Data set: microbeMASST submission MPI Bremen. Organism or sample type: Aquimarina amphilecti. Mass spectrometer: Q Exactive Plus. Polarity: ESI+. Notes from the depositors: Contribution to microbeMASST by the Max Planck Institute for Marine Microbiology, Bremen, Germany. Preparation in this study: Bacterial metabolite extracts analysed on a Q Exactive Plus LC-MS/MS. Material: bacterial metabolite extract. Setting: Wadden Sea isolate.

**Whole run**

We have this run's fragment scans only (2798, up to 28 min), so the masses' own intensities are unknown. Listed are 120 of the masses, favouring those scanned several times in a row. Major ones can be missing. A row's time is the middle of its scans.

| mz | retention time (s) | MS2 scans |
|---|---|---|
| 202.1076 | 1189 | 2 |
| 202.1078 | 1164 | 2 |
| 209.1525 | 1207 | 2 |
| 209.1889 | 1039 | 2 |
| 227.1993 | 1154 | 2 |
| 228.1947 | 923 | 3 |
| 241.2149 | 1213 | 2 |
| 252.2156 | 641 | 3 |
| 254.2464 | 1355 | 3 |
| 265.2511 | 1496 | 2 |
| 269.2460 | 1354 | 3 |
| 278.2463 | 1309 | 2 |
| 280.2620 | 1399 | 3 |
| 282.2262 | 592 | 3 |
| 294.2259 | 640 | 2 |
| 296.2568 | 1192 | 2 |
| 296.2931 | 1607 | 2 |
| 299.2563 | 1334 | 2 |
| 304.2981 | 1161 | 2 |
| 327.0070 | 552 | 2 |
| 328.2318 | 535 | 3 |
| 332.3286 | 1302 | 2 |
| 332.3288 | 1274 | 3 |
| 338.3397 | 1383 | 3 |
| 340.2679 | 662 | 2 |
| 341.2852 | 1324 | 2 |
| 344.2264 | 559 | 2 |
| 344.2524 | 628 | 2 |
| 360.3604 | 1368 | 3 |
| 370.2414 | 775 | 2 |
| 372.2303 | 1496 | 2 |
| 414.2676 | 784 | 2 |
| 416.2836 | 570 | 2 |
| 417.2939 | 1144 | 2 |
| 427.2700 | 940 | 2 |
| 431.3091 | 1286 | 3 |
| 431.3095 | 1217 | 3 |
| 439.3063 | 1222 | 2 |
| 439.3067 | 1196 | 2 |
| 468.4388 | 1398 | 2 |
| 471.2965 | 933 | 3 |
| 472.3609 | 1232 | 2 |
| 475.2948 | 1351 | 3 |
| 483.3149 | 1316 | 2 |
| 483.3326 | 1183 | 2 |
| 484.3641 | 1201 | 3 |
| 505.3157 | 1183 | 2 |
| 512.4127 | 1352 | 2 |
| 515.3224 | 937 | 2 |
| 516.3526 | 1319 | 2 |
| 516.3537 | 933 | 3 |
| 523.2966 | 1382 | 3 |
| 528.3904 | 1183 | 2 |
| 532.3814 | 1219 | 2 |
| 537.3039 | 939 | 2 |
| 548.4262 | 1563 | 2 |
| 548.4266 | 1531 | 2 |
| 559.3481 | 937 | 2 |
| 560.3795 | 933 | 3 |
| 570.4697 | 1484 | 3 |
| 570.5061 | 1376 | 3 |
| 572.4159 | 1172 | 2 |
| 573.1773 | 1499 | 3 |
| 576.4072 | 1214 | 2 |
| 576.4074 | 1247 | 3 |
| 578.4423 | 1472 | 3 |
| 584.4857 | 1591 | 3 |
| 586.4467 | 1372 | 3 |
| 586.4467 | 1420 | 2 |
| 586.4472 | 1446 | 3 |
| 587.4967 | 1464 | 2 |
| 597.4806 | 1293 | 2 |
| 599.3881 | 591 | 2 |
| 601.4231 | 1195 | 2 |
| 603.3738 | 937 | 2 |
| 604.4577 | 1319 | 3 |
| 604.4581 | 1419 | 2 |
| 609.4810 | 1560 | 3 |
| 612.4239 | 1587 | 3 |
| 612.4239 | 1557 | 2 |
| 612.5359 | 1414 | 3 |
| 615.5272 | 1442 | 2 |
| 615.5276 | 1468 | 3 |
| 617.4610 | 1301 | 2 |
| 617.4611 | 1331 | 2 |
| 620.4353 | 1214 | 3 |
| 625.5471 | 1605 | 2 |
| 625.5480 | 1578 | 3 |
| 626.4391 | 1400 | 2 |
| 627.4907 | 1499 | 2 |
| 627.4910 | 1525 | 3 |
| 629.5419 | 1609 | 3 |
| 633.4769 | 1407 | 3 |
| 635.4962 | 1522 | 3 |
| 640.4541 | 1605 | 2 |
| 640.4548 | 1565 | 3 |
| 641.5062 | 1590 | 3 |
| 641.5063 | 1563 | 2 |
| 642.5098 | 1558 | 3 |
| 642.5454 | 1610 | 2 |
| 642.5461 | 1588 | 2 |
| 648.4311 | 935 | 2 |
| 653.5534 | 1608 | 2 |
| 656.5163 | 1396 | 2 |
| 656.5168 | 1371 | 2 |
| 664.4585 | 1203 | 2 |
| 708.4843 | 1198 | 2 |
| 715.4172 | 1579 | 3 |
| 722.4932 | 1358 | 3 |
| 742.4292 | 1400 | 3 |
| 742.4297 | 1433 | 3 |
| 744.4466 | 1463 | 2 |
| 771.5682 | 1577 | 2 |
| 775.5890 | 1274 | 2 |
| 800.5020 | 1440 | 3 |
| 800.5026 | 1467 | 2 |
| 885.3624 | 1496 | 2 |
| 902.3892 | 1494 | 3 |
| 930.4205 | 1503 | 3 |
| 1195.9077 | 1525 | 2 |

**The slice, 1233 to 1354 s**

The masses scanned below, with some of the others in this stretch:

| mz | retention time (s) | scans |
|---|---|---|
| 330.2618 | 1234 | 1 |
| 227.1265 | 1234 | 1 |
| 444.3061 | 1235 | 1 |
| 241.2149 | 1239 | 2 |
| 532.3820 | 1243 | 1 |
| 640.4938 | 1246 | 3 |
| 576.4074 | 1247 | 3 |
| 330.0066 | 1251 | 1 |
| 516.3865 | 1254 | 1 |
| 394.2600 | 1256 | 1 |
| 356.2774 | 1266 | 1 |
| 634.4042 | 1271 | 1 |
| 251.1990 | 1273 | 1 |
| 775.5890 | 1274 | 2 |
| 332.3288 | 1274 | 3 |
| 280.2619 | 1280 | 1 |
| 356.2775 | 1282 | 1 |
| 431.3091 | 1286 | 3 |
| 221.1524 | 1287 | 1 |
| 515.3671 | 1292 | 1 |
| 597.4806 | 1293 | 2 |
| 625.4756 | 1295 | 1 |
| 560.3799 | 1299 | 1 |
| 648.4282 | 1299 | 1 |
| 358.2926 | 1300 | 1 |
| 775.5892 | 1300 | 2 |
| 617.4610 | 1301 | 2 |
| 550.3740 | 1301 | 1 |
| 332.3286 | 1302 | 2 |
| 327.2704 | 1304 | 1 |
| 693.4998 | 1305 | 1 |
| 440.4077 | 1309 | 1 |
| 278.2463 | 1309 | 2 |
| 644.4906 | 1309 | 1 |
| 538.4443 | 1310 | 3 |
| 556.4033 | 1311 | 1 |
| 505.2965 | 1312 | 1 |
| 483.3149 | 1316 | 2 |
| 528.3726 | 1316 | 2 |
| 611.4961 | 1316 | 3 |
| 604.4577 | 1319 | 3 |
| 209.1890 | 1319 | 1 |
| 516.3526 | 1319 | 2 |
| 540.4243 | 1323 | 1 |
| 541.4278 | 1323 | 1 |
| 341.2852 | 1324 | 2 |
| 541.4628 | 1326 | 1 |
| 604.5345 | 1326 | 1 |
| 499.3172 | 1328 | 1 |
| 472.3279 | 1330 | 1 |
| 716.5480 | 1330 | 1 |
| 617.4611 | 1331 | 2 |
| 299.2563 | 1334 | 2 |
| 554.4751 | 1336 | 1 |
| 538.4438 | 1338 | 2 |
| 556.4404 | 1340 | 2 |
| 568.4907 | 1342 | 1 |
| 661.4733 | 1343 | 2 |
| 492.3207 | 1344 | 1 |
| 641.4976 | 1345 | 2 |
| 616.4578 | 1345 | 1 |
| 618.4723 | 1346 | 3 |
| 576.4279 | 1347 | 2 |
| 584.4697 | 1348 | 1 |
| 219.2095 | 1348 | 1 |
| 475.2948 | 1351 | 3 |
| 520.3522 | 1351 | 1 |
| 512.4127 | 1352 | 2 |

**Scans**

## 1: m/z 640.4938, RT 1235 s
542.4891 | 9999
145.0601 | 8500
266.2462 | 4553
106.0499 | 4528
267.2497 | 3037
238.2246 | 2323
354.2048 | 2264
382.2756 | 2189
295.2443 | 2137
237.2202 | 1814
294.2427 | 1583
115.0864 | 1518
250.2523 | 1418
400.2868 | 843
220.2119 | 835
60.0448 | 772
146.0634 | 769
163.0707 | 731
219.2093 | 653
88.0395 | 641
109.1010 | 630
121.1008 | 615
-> Ion formula probably C36H67N2O7+. What was isolated is the M+1 isotope of that ion.

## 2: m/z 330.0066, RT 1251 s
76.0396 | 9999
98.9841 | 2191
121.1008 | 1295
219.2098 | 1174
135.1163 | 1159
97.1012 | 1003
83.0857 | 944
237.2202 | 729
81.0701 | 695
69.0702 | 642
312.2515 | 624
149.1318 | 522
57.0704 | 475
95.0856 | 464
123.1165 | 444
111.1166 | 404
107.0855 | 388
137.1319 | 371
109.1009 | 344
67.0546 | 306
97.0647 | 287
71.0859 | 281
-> Low-mass fragments fit 121.1008 C9H13+, 97.1012 C7H13+, 83.0857 C6H11+, 81.0701 C6H9+, 76.0396 C2H6NO2+. No formula scored well. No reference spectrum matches.

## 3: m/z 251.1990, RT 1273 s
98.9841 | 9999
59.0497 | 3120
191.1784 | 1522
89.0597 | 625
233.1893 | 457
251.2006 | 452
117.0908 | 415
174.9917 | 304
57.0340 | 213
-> Precursor loses C2H4O2 to 191.1784. C16H27O2+; most likely C16H26O2 as [M+H]+. No structure assigned. Some main peaks are unassigned, so the spectrum may be mixed.

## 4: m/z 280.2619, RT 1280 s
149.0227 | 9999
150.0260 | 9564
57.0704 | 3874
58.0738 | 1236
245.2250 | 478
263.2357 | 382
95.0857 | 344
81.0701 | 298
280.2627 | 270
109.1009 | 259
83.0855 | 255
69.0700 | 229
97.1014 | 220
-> Assigned ions: 245.2250 C18H29+, 57.0704 C4H9+. Ion formula probably C18H34NO+. Some main peaks are unassigned, so the spectrum may be mixed.

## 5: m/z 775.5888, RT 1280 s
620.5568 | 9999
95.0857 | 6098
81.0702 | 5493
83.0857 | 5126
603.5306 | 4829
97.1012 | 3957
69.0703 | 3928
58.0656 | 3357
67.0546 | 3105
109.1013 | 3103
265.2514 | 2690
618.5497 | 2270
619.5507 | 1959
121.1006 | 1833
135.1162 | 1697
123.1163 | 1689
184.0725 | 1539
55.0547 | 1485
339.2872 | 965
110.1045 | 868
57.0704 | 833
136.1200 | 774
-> Low-mass fragments fit 97.1012 C7H13+, 95.0857 C7H11+, 83.0857 C6H11+, 81.0702 C6H9+, 69.0703 C5H9+. No formula scored well. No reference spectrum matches.

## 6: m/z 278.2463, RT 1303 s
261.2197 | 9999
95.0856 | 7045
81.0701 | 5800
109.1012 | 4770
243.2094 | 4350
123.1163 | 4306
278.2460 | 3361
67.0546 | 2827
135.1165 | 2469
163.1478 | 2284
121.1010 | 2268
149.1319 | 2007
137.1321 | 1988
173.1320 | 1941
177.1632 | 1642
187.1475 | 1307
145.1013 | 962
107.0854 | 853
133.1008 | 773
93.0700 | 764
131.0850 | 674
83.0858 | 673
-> Precursor loses NH3 to 261.2197, H2O + NH3 to 243.2094. Composition C18H32NO+; not identified further.

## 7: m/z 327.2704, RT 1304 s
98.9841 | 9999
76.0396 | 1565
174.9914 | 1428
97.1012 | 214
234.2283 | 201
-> Ion formula probably C19H36NO3+. What was isolated is the M+1 isotope of that ion.

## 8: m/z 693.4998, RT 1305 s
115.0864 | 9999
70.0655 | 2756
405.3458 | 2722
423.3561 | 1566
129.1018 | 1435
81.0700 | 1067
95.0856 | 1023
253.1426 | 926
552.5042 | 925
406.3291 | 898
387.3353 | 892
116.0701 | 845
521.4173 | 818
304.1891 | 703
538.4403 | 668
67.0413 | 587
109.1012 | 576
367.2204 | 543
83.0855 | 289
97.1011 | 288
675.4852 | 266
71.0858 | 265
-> Low-mass fragments fit 129.1018 C6H13N2O+, 115.0864 C5H11N2O+, 95.0856 C7H11+, 81.0700 C6H9+, 70.0655 C4H8N+. Often a marker: 70.0655 (proline immonium); isomers are possible. Candidate ion formulas, none certain: C39H69N2O8+, score 0.19. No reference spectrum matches.

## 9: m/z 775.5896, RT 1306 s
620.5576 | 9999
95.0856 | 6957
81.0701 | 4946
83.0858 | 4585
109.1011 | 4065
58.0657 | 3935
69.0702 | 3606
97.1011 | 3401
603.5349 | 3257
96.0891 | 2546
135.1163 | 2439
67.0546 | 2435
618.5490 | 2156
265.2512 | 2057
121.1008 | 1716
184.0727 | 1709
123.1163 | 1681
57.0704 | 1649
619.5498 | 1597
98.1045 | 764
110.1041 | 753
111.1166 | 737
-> Low-mass fragments fit 109.1011 C8H13+, 95.0856 C7H11+, 83.0858 C6H11+, 81.0701 C6H9+, 58.0657 C3H8N+. No formula scored well. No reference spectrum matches.

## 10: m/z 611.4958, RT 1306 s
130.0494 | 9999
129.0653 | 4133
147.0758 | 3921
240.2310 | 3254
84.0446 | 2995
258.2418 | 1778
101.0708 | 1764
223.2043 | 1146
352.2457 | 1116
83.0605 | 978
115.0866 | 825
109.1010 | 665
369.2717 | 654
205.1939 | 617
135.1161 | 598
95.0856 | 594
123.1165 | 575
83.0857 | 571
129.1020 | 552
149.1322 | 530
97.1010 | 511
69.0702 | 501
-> Fragment formulas: 130.0494 C5H8NO3+, 129.0653 C5H9N2O2+. C35H67N2O6+; most likely C35H66N2O6 as [M+H]+. No structure assigned. Class: Carboxylic acids and derivatives.
Chance of each structure for C35H66N2O6 [M+H]+: CC(C)CCCCCCCCCCCC(=O)OC(CCCCCCCCCC(C)C)CC(=O)NC(CCC(N)=O)C(=O)O (in silico), p=0.08; CCCCCCCCCCCCCC(=O)OC(CCCCCCCCCCCCC)CC(=O)NC(CCC(N)=O)C(=O)O (in silico), p=0.03; something else, p=0.89

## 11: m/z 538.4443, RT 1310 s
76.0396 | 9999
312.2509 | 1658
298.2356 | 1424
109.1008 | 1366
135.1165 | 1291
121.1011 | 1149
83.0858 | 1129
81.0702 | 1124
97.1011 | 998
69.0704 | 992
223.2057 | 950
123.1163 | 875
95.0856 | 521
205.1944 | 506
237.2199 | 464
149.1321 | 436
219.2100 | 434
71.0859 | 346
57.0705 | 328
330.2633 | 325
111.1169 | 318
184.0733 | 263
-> Assigned ions: 109.1008 C8H13+, 76.0396 C2H6NO2+. [M+H]+ of C32H59NO5; a weak lead is CCCCCC=CCCCCCCCC(=O)OC(CCCCCCC)CCCCCCC(=O)NCC(=O)O or something close to it. Class: Carboxylic acids and derivatives.

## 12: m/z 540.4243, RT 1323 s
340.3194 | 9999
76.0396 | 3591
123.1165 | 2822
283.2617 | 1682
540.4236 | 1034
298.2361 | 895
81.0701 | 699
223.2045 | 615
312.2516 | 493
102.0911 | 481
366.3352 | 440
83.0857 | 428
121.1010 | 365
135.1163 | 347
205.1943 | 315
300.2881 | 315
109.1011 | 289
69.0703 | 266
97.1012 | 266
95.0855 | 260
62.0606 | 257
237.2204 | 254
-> C31H58NO6+; most likely C31H57NO6 as [M+H]+. No structure assigned. Class: Fatty Acyls.
Chance of each structure for C31H57NO6 [M+H]+: CCCCCCCCCCCCCCCC(=O)OCCN1C(C)(C)CC(OC(=O)CCC(=O)O)CC1(C)C (in silico), p=0.22; something else, p=0.78

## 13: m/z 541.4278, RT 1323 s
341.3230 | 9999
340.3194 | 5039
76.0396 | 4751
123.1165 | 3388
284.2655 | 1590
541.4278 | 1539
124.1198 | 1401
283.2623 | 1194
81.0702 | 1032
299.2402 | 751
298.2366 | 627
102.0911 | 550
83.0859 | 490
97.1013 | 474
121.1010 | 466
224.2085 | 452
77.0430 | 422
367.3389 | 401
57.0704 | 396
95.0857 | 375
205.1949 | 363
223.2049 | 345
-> Ion formula probably C31H58NO6+. What was isolated is the M+1 isotope of that ion.

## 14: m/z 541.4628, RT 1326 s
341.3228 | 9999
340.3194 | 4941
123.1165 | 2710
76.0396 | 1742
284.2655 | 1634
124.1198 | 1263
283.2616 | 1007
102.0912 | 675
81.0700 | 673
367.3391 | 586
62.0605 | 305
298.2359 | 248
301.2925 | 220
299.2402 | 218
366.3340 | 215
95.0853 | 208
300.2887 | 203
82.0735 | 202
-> Low-mass fragments fit 123.1165 C9H15+, 102.0912 C5H12NO+, 81.0700 C6H9+, 76.0396 C2H6NO2+. No formula scored well. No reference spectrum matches.

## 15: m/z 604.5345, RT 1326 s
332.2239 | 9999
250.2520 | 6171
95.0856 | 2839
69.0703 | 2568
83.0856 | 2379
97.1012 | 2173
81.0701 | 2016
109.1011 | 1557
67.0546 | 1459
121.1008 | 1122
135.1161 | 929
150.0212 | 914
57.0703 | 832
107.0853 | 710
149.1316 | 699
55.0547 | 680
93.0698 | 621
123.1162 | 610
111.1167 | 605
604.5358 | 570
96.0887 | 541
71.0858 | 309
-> Low-mass fragments fit 97.1012 C7H13+, 95.0856 C7H11+, 83.0856 C6H11+, 81.0701 C6H9+, 69.0703 C5H9+. No formula scored well. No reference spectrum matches.

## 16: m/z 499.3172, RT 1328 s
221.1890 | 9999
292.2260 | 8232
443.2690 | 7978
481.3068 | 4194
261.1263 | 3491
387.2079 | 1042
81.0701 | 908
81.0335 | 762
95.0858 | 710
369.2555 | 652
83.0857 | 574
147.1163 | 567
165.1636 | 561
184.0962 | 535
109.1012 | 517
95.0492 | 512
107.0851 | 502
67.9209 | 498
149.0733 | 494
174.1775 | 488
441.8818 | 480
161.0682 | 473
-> Assigned product ions: 481.3068 C26H45N2O4S+, 292.2260 C18H30NO2+, 221.1890 C15H25O+, 95.0858 C7H11+, 81.0701 C6H9+, 81.0335 C5H5O+. [M+H]+ of C26H46N2O5S; a weak lead is CCCCCCCCCCC=C=CCC(=O)SCCNC(=O)CCNC(=O)C(O)C(C)(C)CO or something close to it.
Chance of each structure for C26H46N2O5S [M+H]+: CCCCCCCCCCC=C=CCC(=O)SCCNC(=O)CCNC(=O)C(O)C(C)(C)CO, p=0.42; CCCCCCCCCCC=C=CCC(=O)N(CCC(=O)NCCS)C(=O)C(O)C(C)(C)CO, p=0.06; something else, p=0.52

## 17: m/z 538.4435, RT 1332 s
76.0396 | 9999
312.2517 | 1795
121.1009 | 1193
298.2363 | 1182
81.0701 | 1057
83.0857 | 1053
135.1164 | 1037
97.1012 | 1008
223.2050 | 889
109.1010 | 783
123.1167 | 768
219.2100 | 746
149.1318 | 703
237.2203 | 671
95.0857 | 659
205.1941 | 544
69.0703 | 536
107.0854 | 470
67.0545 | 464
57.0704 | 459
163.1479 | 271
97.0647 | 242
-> Composition C32H60NO5+; not identified further. Class: Carboxylic acids and derivatives.

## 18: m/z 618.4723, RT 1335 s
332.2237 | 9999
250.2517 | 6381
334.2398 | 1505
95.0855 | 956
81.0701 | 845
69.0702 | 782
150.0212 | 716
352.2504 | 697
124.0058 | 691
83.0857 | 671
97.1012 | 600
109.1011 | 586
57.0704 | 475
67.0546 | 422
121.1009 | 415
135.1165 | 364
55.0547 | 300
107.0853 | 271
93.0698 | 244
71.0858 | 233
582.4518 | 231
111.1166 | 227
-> C34H68NO6S+; most likely C34H67NO6S as [M+H]+. No structure assigned. Class: Fatty Acyls.
Chance of each structure for C34H67NO6S [M+H]+: Flavocristamide A, CC(C)CCCCCCCCCC=CC(O)C(CS(=O)(=O)O)NC(=O)CC(O)CCCCCCCCCCCC(C)C, p=0.44; CCCCCCCCCCCCC=CC(O)C(CS(=O)(=O)O)NC(=O)C(O)CCCCCCCCCCCCCCC, p=0.03; something else, p=0.53

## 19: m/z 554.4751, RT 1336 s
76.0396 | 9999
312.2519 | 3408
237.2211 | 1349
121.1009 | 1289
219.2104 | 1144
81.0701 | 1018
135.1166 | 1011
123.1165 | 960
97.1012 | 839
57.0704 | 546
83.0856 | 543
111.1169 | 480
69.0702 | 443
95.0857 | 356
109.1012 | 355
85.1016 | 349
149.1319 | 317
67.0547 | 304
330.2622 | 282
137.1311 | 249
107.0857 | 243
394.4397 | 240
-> Assigned product ions: 312.2519 C18H34NO3+, 237.2211 C16H29O+, 121.1009 C9H13+, 76.0396 C2H6NO2+. Composition C33H64NO5+; not identified further. Class: Carboxylic acids and derivatives.

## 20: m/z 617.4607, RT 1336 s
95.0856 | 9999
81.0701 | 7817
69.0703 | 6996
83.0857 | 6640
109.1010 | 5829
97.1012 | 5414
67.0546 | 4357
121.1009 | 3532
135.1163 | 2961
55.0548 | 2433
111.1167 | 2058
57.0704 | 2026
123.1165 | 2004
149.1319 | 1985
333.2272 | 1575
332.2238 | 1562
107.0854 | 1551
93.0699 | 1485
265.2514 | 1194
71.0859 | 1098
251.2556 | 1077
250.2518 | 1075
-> Low-mass fragments fit 109.1010 C8H13+, 95.0856 C7H11+, 83.0857 C6H11+, 81.0701 C6H9+, 69.0703 C5H9+. Candidate ion formulas, none certain: C35H61N4O5+, score 0.13; C34H65O9+, score 0.13. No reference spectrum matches.

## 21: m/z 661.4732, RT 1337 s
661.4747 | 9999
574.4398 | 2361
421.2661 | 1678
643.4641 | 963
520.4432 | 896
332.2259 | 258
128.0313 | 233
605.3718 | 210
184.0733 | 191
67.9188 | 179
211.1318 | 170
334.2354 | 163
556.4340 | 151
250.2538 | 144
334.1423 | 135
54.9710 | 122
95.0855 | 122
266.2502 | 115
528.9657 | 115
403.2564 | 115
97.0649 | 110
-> Precursor loses H2O to 643.4641. C36H66N2NaO7+; most likely C36H66N2O7 as [M+Na]+. No structure assigned. Class: Carboxylic acids and derivatives. This scan alone may not settle the call.
Chance of each structure for C36H66N2O7 [M+Na]+: CC(C)CCCCCCCC=CCCC(=O)OC(CCCCCCCCCCC(C)C)CC(=O)NCC(=O)NC(CO)C(=O)O, p=0.43; CCCCCC=CCCCCCCCC(=O)OC(CCCCCCCC)CCCCCCC(=O)NCC(=O)NC(CO)C(=O)O, p=0.11; something else, p=0.46

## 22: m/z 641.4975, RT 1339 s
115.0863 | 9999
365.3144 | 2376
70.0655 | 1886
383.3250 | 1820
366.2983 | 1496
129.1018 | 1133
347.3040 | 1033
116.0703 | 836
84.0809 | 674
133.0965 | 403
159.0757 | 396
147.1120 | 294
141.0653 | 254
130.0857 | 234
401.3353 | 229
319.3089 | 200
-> C36H67N2O7+; most likely C36H66N2O7 as [M+H]+. No structure assigned. What was isolated is the M+2 isotope of that ion.

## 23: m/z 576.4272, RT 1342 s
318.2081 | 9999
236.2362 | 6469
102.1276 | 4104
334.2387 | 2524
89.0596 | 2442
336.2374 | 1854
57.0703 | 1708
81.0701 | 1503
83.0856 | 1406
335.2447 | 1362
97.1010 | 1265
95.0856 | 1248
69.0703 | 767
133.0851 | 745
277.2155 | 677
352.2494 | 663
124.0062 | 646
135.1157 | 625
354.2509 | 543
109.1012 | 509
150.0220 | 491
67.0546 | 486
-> C31H62NO6S+; most likely C31H61NO6S as [M+H]+. No structure assigned. Class: Fatty Acyls.
Chance of each structure for C31H61NO6S [M+H]+: CCCCCCCCCCCC=CC(O)C(CS(=O)(=O)O)NC(=O)C(O)CCCCCCCCCCCCC, p=0.12; something else, p=0.88

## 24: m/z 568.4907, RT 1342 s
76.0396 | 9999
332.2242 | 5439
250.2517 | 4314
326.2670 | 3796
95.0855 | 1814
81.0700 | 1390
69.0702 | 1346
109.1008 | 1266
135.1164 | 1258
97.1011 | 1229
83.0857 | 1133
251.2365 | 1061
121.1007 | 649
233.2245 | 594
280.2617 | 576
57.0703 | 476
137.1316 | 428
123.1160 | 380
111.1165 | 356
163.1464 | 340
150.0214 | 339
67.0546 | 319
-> Fragments: 250.2517 C17H32N+, 109.1008 C8H13+, 95.0855 C7H11+, 81.0700 C6H9+, 76.0396 C2H6NO2+, 69.0702 C5H9+. [M+H]+ of C34H65NO5; a weak lead is CC(C)CCCCCCCCCCCC(=O)OC(CCCCCCCCCCCC(C)C)CC(=O)NCC(=O)O or something close to it.

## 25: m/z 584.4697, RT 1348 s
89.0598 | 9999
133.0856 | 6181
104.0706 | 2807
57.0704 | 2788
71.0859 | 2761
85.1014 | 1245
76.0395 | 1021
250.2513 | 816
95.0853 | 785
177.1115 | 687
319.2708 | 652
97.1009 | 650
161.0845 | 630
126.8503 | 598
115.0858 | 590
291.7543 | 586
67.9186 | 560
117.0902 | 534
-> Composition C30H66NO9+; not identified further. Class: Organooxygen compounds.

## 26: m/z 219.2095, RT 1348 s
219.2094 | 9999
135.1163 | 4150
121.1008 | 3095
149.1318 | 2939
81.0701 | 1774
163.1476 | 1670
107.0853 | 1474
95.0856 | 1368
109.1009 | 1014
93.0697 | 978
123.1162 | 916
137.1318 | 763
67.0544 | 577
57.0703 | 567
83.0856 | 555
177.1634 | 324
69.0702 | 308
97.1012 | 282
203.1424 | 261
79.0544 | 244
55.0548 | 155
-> Composition C16H27+; not identified further.

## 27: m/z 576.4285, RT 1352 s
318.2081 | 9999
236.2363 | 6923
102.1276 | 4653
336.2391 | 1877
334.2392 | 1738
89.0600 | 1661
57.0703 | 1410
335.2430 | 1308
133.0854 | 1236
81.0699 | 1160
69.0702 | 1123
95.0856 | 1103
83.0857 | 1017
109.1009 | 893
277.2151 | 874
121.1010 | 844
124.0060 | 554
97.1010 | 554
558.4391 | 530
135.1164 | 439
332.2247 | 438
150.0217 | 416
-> [M+H]+ of C31H61NO6S; a weak lead is CCCCCCCCCCCC=CC(O)C(CS(=O)(=O)O)NC(=O)C(O)CCCCCCCCCCCCC or something close to it.
Chance of each structure for C31H61NO6S [M+H]+: CCCCCCCCCCCC=CC(O)C(CS(=O)(=O)O)NC(=O)C(O)CCCCCCCCCCCCC, p=0.12; something else, p=0.88

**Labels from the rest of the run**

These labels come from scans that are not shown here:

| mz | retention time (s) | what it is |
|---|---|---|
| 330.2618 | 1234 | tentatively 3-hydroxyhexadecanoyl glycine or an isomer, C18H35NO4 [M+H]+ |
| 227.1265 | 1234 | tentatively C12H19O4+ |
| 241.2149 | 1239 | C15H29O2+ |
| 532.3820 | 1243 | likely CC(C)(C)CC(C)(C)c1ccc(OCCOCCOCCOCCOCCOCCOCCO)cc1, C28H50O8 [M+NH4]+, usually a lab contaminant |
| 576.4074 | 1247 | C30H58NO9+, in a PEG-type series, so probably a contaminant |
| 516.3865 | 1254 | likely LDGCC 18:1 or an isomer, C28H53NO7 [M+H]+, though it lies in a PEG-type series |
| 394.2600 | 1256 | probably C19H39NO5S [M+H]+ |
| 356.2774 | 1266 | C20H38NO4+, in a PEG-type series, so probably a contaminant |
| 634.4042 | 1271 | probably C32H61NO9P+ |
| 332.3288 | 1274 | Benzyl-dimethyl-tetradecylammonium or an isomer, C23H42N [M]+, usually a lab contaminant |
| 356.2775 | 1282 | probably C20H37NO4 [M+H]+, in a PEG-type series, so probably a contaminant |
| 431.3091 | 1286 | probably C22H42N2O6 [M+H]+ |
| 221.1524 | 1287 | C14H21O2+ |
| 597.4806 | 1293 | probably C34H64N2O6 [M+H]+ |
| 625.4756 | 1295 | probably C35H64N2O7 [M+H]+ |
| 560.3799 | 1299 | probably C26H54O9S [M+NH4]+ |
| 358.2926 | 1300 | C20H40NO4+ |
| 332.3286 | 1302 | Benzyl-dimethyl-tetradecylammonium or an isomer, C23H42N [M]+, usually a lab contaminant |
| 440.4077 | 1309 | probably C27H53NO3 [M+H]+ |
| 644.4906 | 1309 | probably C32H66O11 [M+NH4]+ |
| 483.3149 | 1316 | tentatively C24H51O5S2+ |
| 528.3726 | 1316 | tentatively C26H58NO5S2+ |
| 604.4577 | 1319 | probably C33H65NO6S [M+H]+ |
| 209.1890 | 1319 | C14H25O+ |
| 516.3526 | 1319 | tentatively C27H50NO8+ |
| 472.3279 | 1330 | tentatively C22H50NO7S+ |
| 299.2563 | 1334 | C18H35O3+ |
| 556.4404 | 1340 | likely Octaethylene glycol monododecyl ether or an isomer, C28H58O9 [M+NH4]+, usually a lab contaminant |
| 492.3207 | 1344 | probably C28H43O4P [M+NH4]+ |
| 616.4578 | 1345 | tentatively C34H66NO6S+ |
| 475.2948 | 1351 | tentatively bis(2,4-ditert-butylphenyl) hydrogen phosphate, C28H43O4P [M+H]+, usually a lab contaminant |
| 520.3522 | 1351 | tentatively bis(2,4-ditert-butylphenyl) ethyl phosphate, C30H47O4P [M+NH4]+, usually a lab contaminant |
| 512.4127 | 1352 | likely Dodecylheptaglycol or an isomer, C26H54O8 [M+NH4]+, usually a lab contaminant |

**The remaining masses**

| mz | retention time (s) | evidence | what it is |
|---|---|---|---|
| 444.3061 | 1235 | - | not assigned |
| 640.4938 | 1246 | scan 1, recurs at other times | perhaps an isotope peak of C36H67N2O7+ (perhaps background, or a peak's tail) |
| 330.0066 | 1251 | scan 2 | not assigned |
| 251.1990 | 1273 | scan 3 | probably C16H26O2 [M+H]+ (the spectrum may be mixed) |
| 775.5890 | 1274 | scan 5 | not assigned |
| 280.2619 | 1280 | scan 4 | tentatively C18H34NO+ (the spectrum may be mixed) |
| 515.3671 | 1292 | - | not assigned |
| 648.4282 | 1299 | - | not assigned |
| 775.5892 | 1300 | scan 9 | not assigned |
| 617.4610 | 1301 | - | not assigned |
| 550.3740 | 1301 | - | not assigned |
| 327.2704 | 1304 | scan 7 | perhaps an isotope peak of C19H36NO3+ |
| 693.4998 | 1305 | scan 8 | not assigned |
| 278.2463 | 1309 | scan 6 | C18H32NO+ |
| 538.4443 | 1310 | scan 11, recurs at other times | tentatively CCCCCC=CCCCCCCCC(=O)OC(CCCCCCC)CCCCCCC(=O)NCC(=O)O or an isomer, C32H59NO5 [M+H]+ (perhaps background, or a peak's tail) |
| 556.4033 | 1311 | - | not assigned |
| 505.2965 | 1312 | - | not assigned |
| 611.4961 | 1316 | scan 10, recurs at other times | probably C35H66N2O6 [M+H]+ (perhaps background, or a peak's tail) |
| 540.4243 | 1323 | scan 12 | probably C31H57NO6 [M+H]+ |
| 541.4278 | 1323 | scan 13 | perhaps an isotope peak of C31H58NO6+ |
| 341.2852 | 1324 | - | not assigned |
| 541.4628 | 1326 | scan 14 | not assigned |
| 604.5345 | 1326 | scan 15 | not assigned |
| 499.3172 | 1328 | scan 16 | tentatively CCCCCCCCCCC=C=CCC(=O)SCCNC(=O)CCNC(=O)C(O)C(C)(C)CO or an isomer, C26H46N2O5S [M+H]+ |
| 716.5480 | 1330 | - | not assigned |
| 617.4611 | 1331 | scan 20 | not assigned |
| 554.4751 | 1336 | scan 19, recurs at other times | C33H64NO5+ (perhaps background, or a peak's tail) |
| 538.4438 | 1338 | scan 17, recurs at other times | C32H60NO5+ (perhaps background, or a peak's tail) |
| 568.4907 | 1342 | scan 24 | tentatively CC(C)CCCCCCCCCCCC(=O)OC(CCCCCCCCCCCC(C)C)CC(=O)NCC(=O)O or an isomer, C34H65NO5 [M+H]+ |
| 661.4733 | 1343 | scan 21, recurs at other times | probably C36H66N2O7 [M+Na]+ (perhaps background, or a peak's tail) |
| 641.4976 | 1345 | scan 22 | perhaps an isotope peak of C36H67N2O7+ |
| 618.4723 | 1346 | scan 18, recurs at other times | probably C34H67NO6S [M+H]+ (perhaps background, or a peak's tail) |
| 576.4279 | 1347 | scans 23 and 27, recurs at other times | tentatively CCCCCCCCCCCC=CC(O)C(CS(=O)(=O)O)NC(=O)C(O)CCCCCCCCCCCCC or an isomer, C31H61NO6S [M+H]+ (perhaps background, or a peak's tail) |
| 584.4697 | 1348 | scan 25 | C30H66NO9+ |
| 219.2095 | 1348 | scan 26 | C16H27+ |